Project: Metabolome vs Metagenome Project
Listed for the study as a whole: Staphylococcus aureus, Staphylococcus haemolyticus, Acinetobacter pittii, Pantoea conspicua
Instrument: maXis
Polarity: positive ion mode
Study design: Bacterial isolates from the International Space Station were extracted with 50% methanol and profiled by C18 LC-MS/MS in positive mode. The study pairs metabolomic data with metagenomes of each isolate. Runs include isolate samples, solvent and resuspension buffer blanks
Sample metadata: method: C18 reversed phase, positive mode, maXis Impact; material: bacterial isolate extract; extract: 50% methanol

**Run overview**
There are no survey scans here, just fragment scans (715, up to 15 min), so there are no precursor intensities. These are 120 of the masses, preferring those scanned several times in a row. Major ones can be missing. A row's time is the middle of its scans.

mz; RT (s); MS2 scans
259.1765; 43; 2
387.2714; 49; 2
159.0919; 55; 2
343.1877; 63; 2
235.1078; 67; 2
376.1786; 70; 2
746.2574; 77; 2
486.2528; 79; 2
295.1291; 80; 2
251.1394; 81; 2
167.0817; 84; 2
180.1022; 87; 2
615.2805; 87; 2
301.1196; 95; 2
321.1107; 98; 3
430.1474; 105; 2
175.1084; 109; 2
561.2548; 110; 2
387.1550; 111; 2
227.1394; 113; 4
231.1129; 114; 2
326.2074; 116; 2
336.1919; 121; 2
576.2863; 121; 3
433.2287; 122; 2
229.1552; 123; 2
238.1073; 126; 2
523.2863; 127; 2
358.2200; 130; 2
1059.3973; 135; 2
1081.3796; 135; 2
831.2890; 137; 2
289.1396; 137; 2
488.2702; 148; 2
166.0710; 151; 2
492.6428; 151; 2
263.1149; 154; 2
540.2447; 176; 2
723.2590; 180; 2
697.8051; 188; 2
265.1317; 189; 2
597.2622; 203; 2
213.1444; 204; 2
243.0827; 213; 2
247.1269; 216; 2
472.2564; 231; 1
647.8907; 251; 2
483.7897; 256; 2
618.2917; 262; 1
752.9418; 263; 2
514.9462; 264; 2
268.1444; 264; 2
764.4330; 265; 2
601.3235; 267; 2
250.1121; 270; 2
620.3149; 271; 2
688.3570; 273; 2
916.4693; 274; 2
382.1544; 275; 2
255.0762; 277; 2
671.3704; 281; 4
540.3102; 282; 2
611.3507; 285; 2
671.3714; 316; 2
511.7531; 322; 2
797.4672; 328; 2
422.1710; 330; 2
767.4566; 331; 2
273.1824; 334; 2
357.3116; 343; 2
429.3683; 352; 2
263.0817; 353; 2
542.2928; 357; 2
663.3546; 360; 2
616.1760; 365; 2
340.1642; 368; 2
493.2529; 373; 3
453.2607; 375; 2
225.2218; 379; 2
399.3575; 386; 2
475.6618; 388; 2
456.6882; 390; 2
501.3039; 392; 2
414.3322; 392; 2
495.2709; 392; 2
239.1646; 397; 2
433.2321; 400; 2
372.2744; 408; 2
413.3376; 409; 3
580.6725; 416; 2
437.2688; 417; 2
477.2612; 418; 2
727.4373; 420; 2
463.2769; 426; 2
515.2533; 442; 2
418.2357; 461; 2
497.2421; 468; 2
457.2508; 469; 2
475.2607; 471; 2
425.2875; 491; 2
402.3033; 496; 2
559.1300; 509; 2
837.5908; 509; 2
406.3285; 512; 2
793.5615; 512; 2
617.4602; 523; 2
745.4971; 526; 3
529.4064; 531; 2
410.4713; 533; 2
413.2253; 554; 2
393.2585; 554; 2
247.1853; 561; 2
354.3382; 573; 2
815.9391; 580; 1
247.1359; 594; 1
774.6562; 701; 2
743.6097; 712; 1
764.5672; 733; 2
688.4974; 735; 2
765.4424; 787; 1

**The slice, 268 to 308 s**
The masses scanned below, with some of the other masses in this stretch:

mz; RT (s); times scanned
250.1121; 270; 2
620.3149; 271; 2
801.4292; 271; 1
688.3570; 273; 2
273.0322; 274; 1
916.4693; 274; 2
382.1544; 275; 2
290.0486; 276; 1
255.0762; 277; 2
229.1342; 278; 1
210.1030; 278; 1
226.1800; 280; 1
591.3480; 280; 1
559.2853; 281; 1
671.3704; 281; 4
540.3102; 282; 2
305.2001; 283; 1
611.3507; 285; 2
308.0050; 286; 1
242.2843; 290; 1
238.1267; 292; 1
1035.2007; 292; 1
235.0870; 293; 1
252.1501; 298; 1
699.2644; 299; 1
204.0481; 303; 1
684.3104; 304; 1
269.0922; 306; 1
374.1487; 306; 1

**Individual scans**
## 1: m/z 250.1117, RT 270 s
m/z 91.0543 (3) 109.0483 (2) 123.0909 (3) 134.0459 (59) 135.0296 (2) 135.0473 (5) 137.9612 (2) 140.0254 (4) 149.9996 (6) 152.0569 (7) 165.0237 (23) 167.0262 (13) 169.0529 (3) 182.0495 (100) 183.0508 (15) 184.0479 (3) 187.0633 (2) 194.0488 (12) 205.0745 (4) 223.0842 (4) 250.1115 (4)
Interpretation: Likely formula C11H15N5S ([M+H]+, ion C11H16N5S+).
Structure candidates for C11H15N5S [M+H]+, most likely first:
  N-(3-methylbut-2-enyl)-2-methylsulfanyl-7H-purin-6-amine, CSc1nc(NCC=C(C)C)c2[nH]cnc2n1, p=34%
  other, p=66%
Assigned peaks:
  134.0459 = C5H4N5+ (C6H12S lost)
  165.0237 = C6H5N4S+ (C5H11N lost)
  167.0262 = C5H5N5S+•
  182.0495 = C6H8N5S+ (C5H8 lost)
  194.0488 = C7H8N5S+ (C4H8 lost)
  250.1115 = C11H16N5S+ precursor

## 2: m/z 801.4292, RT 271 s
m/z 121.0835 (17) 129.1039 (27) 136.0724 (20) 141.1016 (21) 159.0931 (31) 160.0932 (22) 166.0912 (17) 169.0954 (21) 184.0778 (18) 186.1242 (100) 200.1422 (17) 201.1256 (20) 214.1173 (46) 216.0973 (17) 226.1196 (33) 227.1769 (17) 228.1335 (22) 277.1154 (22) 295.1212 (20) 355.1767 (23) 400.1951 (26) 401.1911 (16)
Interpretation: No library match. Formula: undetermined.

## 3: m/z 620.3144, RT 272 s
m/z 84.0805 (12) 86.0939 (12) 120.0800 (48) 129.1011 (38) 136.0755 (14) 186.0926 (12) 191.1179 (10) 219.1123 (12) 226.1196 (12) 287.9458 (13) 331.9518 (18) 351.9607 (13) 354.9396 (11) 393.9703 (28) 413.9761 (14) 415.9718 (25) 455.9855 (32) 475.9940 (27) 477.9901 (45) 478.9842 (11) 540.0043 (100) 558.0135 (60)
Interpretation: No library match. Formula: undetermined. Low-mass fragments fit 120.0800 C8H10N+, 84.0805 C5H10N+. Often a marker: 120.0800 (phenylalanine immonium); isomers are possible.

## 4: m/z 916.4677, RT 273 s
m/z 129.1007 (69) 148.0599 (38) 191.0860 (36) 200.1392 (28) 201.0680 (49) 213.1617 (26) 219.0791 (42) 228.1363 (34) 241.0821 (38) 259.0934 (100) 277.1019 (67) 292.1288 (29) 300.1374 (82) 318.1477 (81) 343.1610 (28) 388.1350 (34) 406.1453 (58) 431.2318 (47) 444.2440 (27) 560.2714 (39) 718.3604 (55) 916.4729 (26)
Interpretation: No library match. Formula: undetermined.

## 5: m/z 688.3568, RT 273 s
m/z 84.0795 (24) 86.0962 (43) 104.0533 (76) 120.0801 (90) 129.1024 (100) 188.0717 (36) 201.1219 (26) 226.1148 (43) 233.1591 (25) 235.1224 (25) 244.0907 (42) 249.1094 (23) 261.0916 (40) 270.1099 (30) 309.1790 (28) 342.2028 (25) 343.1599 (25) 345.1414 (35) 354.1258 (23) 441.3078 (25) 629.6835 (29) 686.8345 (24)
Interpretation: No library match. Formula: undetermined. Low-mass fragments fit 129.1024 C6H13N2O+, 120.0801 C8H10N+, 86.0962 C5H12N+. Often a marker: 120.0801 (phenylalanine immonium), 86.0962 (leucine or isoleucine immonium); isomers are possible.

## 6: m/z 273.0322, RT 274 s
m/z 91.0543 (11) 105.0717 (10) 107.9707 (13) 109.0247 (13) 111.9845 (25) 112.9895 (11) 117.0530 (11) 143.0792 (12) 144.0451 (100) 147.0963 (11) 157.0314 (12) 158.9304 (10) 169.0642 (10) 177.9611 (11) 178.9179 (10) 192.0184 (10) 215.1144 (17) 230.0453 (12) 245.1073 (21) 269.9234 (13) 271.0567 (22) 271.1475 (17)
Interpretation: Best ion formula, uncertain: C13H9N2O3S+. Some main peaks are unassigned, so the spectrum may be mixed.

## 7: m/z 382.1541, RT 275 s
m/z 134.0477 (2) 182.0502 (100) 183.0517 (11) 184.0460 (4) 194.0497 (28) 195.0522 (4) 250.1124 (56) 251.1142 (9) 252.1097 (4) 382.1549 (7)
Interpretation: [M+H]+ of C16H23N5O4S, probably CSc1nc(NCC=C(C)C)c2ncn(C3OC(CO)C(O)C3O)c2n1. Likely class: Purine nucleosides.
Structure candidates for C16H23N5O4S [M+H]+, most likely first:
  CSc1nc(NCC=C(C)C)c2ncn(C3OC(CO)C(O)C3O)c2n1, p=75%
  other, p=25%
Assigned peaks:
  182.0502 = C6H8N5S+
  194.0497 = C7H8N5S+ (C9H16O4 lost)
  250.1124 = C11H16N5S+ (piece *n1cnc2c(NCC=C(C)C)nc(SC)nc21)
  252.1097 = C10H14N5O3+ (C6H10OS lost)
  382.1549 = C16H24N5O4S+ precursor

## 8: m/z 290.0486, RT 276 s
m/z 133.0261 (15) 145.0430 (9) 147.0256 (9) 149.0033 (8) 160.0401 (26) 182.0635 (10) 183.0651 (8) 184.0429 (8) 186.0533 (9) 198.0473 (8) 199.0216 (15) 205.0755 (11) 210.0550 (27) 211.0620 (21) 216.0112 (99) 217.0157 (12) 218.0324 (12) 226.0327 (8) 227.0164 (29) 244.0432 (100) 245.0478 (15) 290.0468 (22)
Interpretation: Likely formula C14H11NO4S ([M+H]+, ion C14H12NO4S+).
Structure candidates for C14H11NO4S [M+H]+, most likely first:
  O=C1C2=C(SCCC(C(=O)O)N2)C(=O)c2ccccc21 (in silico), p=20%
  other, p=80%
Assigned peaks:
  147.0256 = C9H7S+ (C5H5NO4 lost)
  199.0216 = C12H7OS+ (C2H5NO3 lost)
  210.0550 = C13H8NO2+ (CH4O2S lost)
  211.0620 = C13H9NO2+•
  216.0112 = C11H6NO2S+ (C3H6O2 lost)
  226.0327 = C13H8NOS+ (CH2O2 + H2O lost)
  227.0164 = C13H7O2S+ (CH5NO2 lost)
  244.0432 = C13H10NO2S+ (CH2O2 lost)
  290.0468 = C14H12NO4S+ precursor

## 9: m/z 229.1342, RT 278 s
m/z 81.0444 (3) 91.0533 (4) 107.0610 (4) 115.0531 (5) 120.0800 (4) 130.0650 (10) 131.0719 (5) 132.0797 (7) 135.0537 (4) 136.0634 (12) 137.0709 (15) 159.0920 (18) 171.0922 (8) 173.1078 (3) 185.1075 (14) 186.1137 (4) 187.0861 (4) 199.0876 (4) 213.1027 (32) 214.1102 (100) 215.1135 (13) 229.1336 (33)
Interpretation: [M+H]+ of C14H16N2O, probably Aureusimine B, CC(C)c1ncc(Cc2ccccc2)[nH]c1=O.
Structure candidates for C14H16N2O [M+H]+, most likely first:
  Aureusimine B, CC(C)c1ncc(Cc2ccccc2)[nH]c1=O, p=71%
  other, p=29%
Assigned peaks:
  115.0531 = C9H7+ (C5H10N2O lost)
  130.0650 = C9H8N+ (C5H9NO lost)
  132.0797 = C9H10N+ (C5H7NO lost)
  136.0634 = C7H8N2O+•
  137.0709 = C7H9N2O+ (piece *c1cnc(C(C)C)c(=O)[nH]1)
  159.0920 = C10H11N2+ (C4H6O lost)
  171.0922 = C11H11N2+ (C3H6O lost)
  185.1075 = C12H13N2+ (C2H4O lost)
  199.0876 = C12H11N2O+ (C2H6 lost)
  213.1027 = C13H13N2O+ (CH4 lost)
  214.1102 = C13H14N2O+•
  229.1336 = C14H17N2O+ precursor

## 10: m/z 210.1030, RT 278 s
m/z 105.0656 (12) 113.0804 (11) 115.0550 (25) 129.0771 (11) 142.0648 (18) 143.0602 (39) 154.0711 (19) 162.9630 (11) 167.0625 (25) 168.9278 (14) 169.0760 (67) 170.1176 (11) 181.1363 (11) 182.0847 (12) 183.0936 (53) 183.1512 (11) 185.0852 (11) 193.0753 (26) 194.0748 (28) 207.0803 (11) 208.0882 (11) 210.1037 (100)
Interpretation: Best ion formula, uncertain: C13H12N3+.

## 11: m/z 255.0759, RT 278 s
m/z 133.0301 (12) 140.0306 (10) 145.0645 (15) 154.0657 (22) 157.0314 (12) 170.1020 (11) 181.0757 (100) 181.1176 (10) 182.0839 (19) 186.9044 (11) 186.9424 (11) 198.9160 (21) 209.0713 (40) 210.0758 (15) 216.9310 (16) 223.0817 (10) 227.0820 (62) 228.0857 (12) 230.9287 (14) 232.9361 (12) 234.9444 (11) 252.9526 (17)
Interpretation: Likely formula C14H10N2O3 ([M+H]+, ion C14H11N2O3+).
Assigned peaks:
  145.0645 = C10H9O+ (C4H2N2O2 lost)
  154.0657 = C11H8N+ (C3H3NO3 lost)
  181.0757 = C12H9N2+ (C2H2O3 lost)
  182.0839 = C12H10N2+•
  209.0713 = C13H9N2O+ (CH2O2 lost)
  227.0820 = C13H11N2O2+ (CO lost)

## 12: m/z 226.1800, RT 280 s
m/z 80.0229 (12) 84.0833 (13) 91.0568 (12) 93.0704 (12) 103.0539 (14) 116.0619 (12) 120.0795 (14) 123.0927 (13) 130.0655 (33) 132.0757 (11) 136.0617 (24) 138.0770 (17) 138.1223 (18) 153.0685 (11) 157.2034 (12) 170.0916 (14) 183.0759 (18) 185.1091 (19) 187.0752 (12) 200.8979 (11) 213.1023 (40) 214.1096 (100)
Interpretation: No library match. Formula: undetermined. Low-mass fragments fit 93.0704 C7H9+.

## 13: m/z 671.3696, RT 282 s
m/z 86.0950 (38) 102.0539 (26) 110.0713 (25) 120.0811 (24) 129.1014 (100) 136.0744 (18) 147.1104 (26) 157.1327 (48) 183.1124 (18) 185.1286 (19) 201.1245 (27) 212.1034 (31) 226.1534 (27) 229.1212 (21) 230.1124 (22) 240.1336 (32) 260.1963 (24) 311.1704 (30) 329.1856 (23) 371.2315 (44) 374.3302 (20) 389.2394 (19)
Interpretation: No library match. Formula: undetermined. Low-mass fragments fit 120.0811 C8H10N+, 102.0539 C4H8NO2+. Often a marker: 120.0811 (phenylalanine immonium); isomers are possible.

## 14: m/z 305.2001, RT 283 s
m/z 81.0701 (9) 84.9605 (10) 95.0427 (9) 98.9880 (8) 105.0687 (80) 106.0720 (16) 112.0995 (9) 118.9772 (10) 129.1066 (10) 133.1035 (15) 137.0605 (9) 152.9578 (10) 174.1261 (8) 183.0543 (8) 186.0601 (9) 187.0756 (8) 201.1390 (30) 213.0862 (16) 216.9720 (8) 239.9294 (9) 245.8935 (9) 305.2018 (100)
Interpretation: Best ion formula, uncertain: C21H25N2+. A better scan would help confirm this.

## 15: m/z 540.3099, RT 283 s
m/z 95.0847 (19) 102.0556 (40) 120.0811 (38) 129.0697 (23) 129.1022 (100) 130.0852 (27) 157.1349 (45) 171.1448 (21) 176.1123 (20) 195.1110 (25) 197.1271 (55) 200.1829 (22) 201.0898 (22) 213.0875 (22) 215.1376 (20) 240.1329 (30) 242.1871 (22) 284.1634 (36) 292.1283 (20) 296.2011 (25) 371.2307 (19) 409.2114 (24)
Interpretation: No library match. Formula: undetermined. Low-mass fragments fit 129.0697 C10H9+, 120.0811 C8H10N+, 102.0556 C4H8NO2+, 95.0847 C7H11+. Often a marker: 120.0811 (phenylalanine immonium); isomers are possible.

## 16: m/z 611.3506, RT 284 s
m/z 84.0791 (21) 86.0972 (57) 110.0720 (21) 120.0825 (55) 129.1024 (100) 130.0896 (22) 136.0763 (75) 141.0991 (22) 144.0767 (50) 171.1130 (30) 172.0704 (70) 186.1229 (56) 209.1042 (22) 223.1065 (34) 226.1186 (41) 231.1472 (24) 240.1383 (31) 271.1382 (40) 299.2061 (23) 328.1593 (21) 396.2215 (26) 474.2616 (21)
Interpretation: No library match. Formula: undetermined. Low-mass fragments fit 172.0704 C6H10N3O3+, 136.0763 C8H10NO+, 129.1024 C6H13N2O+, 86.0972 C5H12N+. Often a marker: 136.0763 (tyrosine immonium), 86.0972 (leucine or isoleucine immonium); isomers are possible.

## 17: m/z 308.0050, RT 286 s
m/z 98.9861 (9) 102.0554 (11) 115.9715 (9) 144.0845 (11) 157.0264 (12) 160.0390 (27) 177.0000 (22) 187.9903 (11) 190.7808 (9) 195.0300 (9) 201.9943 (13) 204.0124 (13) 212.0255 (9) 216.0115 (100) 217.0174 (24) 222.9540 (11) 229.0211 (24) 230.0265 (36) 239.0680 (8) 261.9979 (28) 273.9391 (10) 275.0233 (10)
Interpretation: Best ion formula, uncertain: C13H10NO4S2+.
Assigned peaks:
  160.0390 = C9H6NO2+ (C4H4O2S2 lost)
  177.0000 = C9H5O2S+ (C4H5NO2S lost)
  204.0124 = C10H6NO2S+ (C3H4O2S lost)
  216.0115 = C11H6NO2S+ (C2H4O2S lost)
  230.0265 = C12H8NO2S+ (CH2O2S lost)
  261.9979 = C12H8NO2S2+ (CH2O2 lost)
  275.0233 = C13H9NO4S+•

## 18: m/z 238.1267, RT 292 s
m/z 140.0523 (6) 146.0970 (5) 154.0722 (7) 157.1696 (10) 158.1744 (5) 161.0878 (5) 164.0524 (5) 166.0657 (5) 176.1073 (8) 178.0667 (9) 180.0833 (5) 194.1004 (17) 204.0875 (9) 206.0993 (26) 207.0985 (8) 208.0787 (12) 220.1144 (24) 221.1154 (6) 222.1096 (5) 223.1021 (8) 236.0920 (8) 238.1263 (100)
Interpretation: Best ion formula, uncertain: C13H20NOS+. A better scan would help confirm this.

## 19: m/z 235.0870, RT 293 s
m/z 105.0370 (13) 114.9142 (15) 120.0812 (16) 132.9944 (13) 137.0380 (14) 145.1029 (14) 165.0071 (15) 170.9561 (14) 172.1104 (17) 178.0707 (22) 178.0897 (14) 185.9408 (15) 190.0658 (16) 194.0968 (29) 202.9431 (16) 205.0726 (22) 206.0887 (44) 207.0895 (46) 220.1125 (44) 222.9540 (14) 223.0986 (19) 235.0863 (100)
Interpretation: Best ion formula, uncertain: C15H11N2O+. A better scan would help confirm this. Some main peaks are unassigned, so the spectrum may be mixed.

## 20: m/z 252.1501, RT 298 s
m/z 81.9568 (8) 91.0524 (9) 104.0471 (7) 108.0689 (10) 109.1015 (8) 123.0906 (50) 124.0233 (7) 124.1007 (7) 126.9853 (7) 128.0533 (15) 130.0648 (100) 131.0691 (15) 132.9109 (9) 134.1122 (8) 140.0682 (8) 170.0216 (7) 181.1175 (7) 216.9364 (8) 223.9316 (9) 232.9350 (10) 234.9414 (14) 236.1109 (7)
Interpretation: Best ion formula, uncertain: C16H18N3+.
Assigned peaks:
  109.1015 = C8H13+ (C8H5N3 lost)
  123.0906 = C7H11N2+ (C9H7N lost)
  130.0648 = C9H8N+ (C7H10N2 lost)

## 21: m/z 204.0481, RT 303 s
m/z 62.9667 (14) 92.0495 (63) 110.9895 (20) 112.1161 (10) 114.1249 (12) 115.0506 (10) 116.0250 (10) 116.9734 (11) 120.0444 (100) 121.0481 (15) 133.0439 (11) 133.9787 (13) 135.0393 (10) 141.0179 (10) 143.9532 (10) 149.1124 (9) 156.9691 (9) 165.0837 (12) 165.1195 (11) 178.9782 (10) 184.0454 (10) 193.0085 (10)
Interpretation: Best ion formula, uncertain: C11H10NOS+.
Assigned peaks:
  92.0495 = C6H6N+ (C5H4OS lost)
  110.9895 = C5H3OS+ (C6H7N lost)
  120.0444 = C7H6NO+ (C4H4S lost)

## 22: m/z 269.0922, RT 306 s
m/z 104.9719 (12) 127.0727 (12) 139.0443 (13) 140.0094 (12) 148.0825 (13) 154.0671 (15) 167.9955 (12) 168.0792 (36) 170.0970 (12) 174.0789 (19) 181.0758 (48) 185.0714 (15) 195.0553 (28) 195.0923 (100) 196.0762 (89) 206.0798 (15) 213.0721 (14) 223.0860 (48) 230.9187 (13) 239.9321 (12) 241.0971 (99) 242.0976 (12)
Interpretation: Ion formula C15H13N2O3+; adduct and structure open.
Assigned peaks:
  170.0970 = C12H12N+ (C3HNO3 lost)
  174.0789 = C10H10N2O+•
  181.0758 = C12H9N2+ (C3H4O3 lost)
  185.0714 = C11H9N2O+ (C4H4O2 lost)
  195.0553 = C12H7N2O+ (C3H6O2 lost)
  195.0923 = C13H11N2+ (C2H2O3 lost)
  196.0762 = C13H10NO+ (C2H3NO2 lost)
  223.0860 = C14H11N2O+ (CH2O2 lost)
  241.0971 = C14H13N2O2+ (CO lost)

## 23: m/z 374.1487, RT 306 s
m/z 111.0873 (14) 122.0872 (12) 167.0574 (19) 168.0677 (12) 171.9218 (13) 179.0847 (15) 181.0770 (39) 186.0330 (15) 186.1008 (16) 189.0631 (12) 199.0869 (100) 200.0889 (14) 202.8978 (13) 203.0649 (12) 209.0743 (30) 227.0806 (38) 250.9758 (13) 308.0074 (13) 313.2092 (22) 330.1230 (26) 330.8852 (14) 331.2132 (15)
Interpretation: Best ion formula, uncertain: C22H20N3O3+. A better scan would help confirm this. Some main peaks are unassigned, so the spectrum may be mixed.

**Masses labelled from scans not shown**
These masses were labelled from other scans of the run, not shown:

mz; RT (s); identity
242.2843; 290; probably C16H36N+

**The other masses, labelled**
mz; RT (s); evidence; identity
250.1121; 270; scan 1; probably C11H15N5S [M+H]+
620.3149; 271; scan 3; not assigned
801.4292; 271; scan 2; not assigned
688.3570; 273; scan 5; not assigned
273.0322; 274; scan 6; tentatively C13H9N2O3S+ (the spectrum may be mixed)
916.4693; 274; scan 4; not assigned
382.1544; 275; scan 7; likely CSc1nc(NCC=C(C)C)c2ncn(C3OC(CO)C(O)C3O)c2n1, C16H23N5O4S [M+H]+
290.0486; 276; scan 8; probably C14H11NO4S [M+H]+
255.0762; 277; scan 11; probably C14H10N2O3 [M+H]+
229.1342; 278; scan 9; likely Aureusimine B, C14H16N2O [M+H]+
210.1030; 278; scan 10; tentatively C13H12N3+
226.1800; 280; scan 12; not assigned
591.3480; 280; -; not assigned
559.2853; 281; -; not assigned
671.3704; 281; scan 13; not assigned
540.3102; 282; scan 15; not assigned
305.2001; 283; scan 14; tentatively C21H25N2+
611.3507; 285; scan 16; not assigned
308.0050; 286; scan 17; tentatively C13H10NO4S2+
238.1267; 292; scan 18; tentatively C13H20NOS+
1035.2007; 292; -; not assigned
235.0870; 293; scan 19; tentatively C15H11N2O+ (the spectrum may be mixed)
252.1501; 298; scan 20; tentatively C16H18N3+
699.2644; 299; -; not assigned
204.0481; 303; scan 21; tentatively C11H10NOS+
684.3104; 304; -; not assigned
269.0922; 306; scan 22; C15H13N2O3+
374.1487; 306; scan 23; tentatively C22H20N3O3+ (the spectrum may be mixed)